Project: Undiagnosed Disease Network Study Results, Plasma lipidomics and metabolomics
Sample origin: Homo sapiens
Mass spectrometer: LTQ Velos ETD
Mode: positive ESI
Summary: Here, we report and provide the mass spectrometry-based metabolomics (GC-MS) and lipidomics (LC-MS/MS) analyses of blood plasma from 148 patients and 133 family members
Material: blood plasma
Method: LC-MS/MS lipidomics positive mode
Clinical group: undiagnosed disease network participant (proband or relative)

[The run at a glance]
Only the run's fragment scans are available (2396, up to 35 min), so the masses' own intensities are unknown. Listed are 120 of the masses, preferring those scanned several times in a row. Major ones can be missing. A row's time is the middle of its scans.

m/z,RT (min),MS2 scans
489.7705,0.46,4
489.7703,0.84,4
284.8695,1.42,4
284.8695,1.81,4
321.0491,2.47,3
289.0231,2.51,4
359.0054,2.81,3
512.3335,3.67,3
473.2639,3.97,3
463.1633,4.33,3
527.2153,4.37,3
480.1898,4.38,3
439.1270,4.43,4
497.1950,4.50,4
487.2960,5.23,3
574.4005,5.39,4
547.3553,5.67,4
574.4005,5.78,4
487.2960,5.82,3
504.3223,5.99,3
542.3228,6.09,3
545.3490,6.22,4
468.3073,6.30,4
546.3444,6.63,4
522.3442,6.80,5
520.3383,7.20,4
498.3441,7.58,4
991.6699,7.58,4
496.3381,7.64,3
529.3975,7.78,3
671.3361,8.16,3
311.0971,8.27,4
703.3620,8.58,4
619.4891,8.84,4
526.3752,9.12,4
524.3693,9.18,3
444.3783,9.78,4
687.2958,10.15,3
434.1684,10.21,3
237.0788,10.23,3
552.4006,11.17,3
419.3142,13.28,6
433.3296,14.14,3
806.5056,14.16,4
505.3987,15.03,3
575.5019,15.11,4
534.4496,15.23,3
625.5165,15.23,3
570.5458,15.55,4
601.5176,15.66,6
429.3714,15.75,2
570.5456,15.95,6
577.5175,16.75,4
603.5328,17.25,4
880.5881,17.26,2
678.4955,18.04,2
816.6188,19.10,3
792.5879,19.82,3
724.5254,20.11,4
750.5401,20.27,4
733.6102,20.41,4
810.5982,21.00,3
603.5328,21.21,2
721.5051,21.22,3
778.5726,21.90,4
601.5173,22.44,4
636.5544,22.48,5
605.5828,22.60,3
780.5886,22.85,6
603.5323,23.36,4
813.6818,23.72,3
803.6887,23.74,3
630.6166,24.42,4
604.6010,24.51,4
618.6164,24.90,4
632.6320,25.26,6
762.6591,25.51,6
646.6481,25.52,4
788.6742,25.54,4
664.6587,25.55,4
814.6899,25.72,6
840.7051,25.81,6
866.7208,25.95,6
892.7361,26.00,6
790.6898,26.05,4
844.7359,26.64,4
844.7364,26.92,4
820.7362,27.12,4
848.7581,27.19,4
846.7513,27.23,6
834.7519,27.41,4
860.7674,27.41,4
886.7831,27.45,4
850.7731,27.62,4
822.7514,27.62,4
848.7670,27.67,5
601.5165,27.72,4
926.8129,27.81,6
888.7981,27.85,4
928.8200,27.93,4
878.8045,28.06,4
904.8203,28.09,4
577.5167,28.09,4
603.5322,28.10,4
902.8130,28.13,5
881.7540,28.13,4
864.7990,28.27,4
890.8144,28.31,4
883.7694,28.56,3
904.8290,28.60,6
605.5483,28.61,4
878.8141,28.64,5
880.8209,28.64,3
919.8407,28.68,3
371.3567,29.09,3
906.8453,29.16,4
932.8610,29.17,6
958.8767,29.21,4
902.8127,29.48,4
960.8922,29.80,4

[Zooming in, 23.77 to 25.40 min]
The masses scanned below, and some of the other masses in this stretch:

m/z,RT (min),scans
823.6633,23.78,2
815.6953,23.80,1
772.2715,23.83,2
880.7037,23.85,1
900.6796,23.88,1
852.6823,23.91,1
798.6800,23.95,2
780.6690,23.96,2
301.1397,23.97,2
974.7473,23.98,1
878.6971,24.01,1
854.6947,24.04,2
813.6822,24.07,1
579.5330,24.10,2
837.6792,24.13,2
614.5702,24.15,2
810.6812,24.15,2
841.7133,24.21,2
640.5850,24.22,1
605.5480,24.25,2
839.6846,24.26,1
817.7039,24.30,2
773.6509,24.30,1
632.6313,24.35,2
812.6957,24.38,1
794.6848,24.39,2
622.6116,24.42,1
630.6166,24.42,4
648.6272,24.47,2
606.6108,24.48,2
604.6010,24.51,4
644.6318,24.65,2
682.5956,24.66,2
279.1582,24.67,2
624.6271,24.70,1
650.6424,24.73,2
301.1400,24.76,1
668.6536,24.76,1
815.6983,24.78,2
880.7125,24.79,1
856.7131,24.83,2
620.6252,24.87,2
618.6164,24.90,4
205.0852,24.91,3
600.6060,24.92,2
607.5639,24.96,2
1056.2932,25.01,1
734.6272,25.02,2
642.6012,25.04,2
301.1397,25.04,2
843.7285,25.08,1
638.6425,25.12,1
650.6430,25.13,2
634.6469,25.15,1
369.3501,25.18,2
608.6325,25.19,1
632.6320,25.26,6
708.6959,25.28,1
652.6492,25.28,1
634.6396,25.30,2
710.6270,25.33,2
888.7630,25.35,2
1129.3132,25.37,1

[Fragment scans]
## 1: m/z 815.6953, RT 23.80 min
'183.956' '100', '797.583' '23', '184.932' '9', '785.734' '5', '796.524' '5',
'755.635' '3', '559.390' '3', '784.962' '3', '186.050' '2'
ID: Tentative composition C47H96N2O6P+. A better scan would help confirm this.

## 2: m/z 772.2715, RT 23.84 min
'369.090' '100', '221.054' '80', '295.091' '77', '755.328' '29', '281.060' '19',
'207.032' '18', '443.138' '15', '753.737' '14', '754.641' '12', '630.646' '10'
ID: Likely siloxane background ion. A better scan would help confirm this.

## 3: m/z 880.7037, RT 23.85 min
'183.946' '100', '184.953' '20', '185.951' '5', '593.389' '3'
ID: Tentative composition C52H97NO7P+. What was isolated is the M+2 isotope of that ion.

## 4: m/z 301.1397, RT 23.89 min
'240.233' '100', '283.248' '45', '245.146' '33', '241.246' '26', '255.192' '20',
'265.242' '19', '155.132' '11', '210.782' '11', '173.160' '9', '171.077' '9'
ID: Composition C16H22NaO4+; not identified further. Another ion of the same compound would help confirm this.

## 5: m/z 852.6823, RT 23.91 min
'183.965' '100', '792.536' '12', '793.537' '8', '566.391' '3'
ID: Composition C50H95NO7P+; not identified further. A better scan would help confirm this.

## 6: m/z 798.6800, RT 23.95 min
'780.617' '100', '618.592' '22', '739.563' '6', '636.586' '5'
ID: Composition C47H92NO8+; not identified further. A better scan would help confirm this. Some main peaks are unassigned, so the spectrum may be mixed.

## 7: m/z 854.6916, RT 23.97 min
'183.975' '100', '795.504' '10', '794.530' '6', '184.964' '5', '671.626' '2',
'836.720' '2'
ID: Tentative composition C50H95NO7P+. What was isolated is the M+2 isotope of that ion.

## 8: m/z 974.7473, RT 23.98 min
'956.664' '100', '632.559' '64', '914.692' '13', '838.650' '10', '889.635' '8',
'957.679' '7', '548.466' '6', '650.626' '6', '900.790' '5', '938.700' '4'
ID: Tentative composition C54H104NO13+. A better scan would help confirm this.

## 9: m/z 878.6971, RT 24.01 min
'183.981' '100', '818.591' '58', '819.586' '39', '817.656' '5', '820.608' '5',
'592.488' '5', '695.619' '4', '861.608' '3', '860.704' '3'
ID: Tentative composition C52H97NO7P+. A better scan would help confirm this. Some main peaks are unassigned, so the spectrum may be mixed.

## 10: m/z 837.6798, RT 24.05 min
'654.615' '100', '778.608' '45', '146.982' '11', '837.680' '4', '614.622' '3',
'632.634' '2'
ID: Precursor loses C3H9N to 778.608. Probably SM 42:1;O2, C47H95N2O6P, as [M+Na]+.

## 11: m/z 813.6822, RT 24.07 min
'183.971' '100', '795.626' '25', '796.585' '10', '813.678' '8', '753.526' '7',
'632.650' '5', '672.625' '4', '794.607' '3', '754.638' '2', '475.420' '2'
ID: Tentative composition C47H94N2O6P+. A better scan would help confirm this. Some main peaks are unassigned, so the spectrum may be mixed.

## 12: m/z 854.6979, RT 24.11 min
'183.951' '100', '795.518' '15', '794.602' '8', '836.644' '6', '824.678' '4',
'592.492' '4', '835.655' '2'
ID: Tentative composition C50H97NO7P+. A better scan would help confirm this. Some main peaks are unassigned, so the spectrum may be mixed.

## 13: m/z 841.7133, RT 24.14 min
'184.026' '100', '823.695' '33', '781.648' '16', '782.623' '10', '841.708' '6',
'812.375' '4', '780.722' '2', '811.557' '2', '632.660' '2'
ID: Tentative composition C49H98N2O6P+. A better scan would help confirm this.

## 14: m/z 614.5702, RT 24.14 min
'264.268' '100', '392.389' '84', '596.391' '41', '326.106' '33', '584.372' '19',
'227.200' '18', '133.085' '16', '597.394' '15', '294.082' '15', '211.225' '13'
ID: Tentative composition C37H76NO5+. A better scan would help confirm this.

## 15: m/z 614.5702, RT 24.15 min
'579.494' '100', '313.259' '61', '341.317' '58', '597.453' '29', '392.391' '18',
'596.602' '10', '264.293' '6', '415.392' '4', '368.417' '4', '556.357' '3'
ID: Tentative composition C37H76NO5+. A better scan would help confirm this.

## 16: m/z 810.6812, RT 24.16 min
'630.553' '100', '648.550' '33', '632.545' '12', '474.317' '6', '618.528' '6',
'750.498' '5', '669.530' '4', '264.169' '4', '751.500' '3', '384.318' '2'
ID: Composition C48H92NO8+; not identified further. A better scan would help confirm this.

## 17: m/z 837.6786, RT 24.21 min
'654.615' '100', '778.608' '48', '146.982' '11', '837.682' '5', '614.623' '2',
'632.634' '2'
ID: Precursor loses C3H9N to 778.608. Peaks explained: 778.608 C44H86NNaO6P+, 146.982 C2H5NaO4P+. Probably SM 42:1;O2, C47H95N2O6P, as [M+Na]+.

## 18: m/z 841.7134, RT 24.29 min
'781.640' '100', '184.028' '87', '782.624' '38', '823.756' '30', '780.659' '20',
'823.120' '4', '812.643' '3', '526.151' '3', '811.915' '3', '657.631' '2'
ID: Tentative composition C49H98N2O6P+. A better scan would help confirm this.

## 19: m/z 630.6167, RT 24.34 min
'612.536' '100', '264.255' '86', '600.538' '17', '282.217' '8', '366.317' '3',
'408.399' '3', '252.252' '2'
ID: Composition C42H80NO2+; not identified further. A better scan would help confirm this. Some main peaks are unassigned, so the spectrum may be mixed.

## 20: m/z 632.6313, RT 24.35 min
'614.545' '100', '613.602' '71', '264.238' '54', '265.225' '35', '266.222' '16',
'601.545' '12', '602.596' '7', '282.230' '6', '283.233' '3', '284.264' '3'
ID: Composition C42H82NO2+; not identified further. A better scan would help confirm this. Some main peaks are unassigned, so the spectrum may be mixed.

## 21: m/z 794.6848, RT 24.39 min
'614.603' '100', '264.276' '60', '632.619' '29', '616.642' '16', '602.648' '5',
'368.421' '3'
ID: Composition C48H92NO7+; not identified further. A better scan would help confirm this.

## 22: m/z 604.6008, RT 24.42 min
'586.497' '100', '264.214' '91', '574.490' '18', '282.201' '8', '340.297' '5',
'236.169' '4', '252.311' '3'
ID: Tentative composition C40H78NO2+. A better scan would help confirm this. Some main peaks are unassigned, so the spectrum may be mixed.

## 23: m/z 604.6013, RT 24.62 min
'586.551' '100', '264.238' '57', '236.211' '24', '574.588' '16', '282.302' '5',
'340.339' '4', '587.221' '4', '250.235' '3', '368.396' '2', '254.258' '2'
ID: Composition C40H78NO2+; not identified further. A better scan would help confirm this. Some main peaks are unassigned, so the spectrum may be mixed.

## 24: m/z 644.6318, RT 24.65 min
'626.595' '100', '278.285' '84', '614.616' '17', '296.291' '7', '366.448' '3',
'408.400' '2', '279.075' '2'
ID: Composition C43H82NO2+; not identified further. A better scan would help confirm this.

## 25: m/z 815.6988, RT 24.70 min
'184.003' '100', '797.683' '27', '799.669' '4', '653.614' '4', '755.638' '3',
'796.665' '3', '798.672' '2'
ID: Tentative composition C47H96N2O6P+. A better scan would help confirm this.

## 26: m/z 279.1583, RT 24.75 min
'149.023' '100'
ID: Ion C16H23O4+, likely [M+H]+ of C16H22O4; structure open. Class: Benzene and substituted derivatives.
Chance of each structure for C16H22O4 [M+H]+: Dibutyl phthalate, CCCCOC(=O)c1ccccc1C(=O)OCCCC (27%); Diisobutyl phthalate, CC(C)COC(=O)c1ccccc1C(=O)OCC(C)C (7%); Octyl hydrogen phthalate, CCCCCCCCOC(=O)c1ccccc1C(=O)O (6%); none of these (60%)

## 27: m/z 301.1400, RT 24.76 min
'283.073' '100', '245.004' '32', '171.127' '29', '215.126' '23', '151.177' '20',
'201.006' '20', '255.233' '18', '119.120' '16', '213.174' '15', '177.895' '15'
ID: Tentative composition C16H22NaO4+. A better scan would help confirm this.

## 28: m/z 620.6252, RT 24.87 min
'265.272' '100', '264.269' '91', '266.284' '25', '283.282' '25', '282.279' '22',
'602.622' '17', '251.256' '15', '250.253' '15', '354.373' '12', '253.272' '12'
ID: Tentative composition C41H80NO2+. What was isolated is the M+2 isotope of that ion.

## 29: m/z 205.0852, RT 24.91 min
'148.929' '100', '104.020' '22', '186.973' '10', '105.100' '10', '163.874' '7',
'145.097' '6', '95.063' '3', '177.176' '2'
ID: Tentative composition C12H13O3+. A better scan would help confirm this. Some main peaks are unassigned, so the spectrum may be mixed.

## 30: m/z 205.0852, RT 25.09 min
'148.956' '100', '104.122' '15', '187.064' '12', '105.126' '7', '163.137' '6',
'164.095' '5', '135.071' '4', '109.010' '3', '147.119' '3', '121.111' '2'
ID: Tentative composition C12H13O3+. A better scan would help confirm this. Some main peaks are unassigned, so the spectrum may be mixed.

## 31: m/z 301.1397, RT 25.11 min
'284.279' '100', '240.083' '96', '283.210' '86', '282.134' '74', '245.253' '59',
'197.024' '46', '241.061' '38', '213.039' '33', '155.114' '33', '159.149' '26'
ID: Tentative composition C16H22NaO4+. A better scan would help confirm this.

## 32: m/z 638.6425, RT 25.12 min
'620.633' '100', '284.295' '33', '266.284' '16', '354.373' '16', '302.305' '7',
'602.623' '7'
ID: Precursor loses H2O to 620.633. Fragment formulas: 620.633 C41H82NO2+, 354.373 C23H48NO+, 284.295 C18H38NO+, 266.284 C18H36N+. Probably Cer 41:0;O2, C41H83NO3, as [M+H]+.

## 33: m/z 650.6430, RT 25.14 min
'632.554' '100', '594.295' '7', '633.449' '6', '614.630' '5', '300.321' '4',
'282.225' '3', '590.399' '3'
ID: Composition C42H84NO3+; not identified further. A better scan would help confirm this. Some main peaks are unassigned, so the spectrum may be mixed.

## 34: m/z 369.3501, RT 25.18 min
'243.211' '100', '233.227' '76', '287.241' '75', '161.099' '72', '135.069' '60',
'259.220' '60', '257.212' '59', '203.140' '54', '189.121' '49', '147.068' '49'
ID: Tentative composition C27H45+. Some main peaks are unassigned, so the spectrum may be mixed.

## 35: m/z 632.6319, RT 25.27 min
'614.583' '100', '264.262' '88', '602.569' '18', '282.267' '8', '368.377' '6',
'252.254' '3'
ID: Tentative composition C42H82NO2+. A better scan would help confirm this. Some main peaks are unassigned, so the spectrum may be mixed.

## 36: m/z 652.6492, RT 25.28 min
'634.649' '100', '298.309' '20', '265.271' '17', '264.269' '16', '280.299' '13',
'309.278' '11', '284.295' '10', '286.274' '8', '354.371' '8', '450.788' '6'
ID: Tentative composition C42H84NO3+. What was isolated is the M+2 isotope of that ion.

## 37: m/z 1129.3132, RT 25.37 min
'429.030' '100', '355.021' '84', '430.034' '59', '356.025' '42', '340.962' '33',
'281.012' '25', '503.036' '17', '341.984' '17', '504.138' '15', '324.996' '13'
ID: Likely siloxane background ion. A better scan would help confirm this.

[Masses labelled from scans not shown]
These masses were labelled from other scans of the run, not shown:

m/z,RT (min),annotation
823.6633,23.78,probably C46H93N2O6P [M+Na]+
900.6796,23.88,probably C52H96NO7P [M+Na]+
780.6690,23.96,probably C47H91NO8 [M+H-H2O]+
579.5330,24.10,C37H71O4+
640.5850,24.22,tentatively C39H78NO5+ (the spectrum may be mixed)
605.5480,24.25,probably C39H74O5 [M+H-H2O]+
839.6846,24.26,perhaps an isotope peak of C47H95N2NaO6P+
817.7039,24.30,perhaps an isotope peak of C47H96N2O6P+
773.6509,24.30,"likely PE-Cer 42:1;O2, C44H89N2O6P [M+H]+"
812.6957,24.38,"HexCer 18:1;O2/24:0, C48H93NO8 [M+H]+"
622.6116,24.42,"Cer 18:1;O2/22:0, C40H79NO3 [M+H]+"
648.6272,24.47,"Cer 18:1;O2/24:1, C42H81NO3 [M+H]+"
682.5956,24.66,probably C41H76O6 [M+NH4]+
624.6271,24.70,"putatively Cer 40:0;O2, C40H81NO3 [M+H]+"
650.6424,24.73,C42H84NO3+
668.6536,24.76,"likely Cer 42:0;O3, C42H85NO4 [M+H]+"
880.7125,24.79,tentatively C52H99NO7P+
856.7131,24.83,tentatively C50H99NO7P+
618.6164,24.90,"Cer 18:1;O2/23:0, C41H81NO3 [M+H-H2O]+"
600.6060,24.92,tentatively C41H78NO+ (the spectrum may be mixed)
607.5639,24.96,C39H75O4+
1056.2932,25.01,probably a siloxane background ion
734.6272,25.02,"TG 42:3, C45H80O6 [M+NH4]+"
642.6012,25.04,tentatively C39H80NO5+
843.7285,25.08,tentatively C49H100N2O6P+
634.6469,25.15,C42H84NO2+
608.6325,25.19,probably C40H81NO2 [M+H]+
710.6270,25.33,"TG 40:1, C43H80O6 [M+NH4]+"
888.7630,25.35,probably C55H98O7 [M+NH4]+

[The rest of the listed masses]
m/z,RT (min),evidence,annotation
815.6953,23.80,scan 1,tentatively C47H96N2O6P+
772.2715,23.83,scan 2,probably a siloxane background ion
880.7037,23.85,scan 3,perhaps an isotope peak of C52H97NO7P+
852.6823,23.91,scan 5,probably C50H95NO7P+
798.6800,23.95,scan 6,probably C47H92NO8+ (the spectrum may be mixed)
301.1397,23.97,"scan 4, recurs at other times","probably C16H22NaO4+ (perhaps background, or a peak's tail)"
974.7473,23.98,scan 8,tentatively C54H104NO13+
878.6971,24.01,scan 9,tentatively C52H97NO7P+ (the spectrum may be mixed)
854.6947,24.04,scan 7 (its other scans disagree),perhaps an isotope peak of C50H95NO7P+
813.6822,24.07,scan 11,tentatively C47H94N2O6P+ (the spectrum may be mixed)
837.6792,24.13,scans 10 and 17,"likely SM 42:1;O2, C47H95N2O6P [M+Na]+"
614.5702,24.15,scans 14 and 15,tentatively C37H76NO5+
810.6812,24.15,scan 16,probably C48H92NO8+
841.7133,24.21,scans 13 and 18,tentatively C49H98N2O6P+
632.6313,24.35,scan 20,probably C42H82NO2+ (the spectrum may be mixed)
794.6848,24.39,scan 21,probably C48H92NO7+
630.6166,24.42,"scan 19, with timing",probably [M+H-H2O]+ of the molecule that gives 648.6272 (Cer 18:1;O2/24:1)
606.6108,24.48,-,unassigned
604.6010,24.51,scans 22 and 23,tentatively C40H78NO2+ (the spectrum may be mixed)
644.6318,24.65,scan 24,probably C43H82NO2+
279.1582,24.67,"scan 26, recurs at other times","probably C16H22O4 [M+H]+ (perhaps background, or a peak's tail)"
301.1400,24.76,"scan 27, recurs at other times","tentatively C16H22NaO4+ (perhaps background, or a peak's tail)"
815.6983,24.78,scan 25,tentatively C47H96N2O6P+
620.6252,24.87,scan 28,perhaps an isotope peak of C41H80NO2+
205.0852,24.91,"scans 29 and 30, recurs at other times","tentatively C12H13O3+ (the spectrum may be mixed) (perhaps background, or a peak's tail)"
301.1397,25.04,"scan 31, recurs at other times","tentatively C16H22NaO4+ (perhaps background, or a peak's tail)"
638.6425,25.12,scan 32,"likely Cer 41:0;O2, C41H83NO3 [M+H]+"
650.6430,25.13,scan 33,probably C42H84NO3+ (the spectrum may be mixed)
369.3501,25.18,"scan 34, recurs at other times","tentatively C27H45+ (the spectrum may be mixed) (perhaps background, or a peak's tail)"
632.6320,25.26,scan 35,tentatively C42H82NO2+ (the spectrum may be mixed)
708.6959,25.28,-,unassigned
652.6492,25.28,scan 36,perhaps an isotope peak of C42H84NO3+
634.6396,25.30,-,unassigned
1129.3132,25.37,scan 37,probably a siloxane background ion

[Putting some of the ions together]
- At 24.47 min, 2 masses probably come from one molecule, Cer 18:1;O2/24:1 (C42H81NO3): 648.6272 [M+H]+ and 630.6166 [M+H-H2O]+.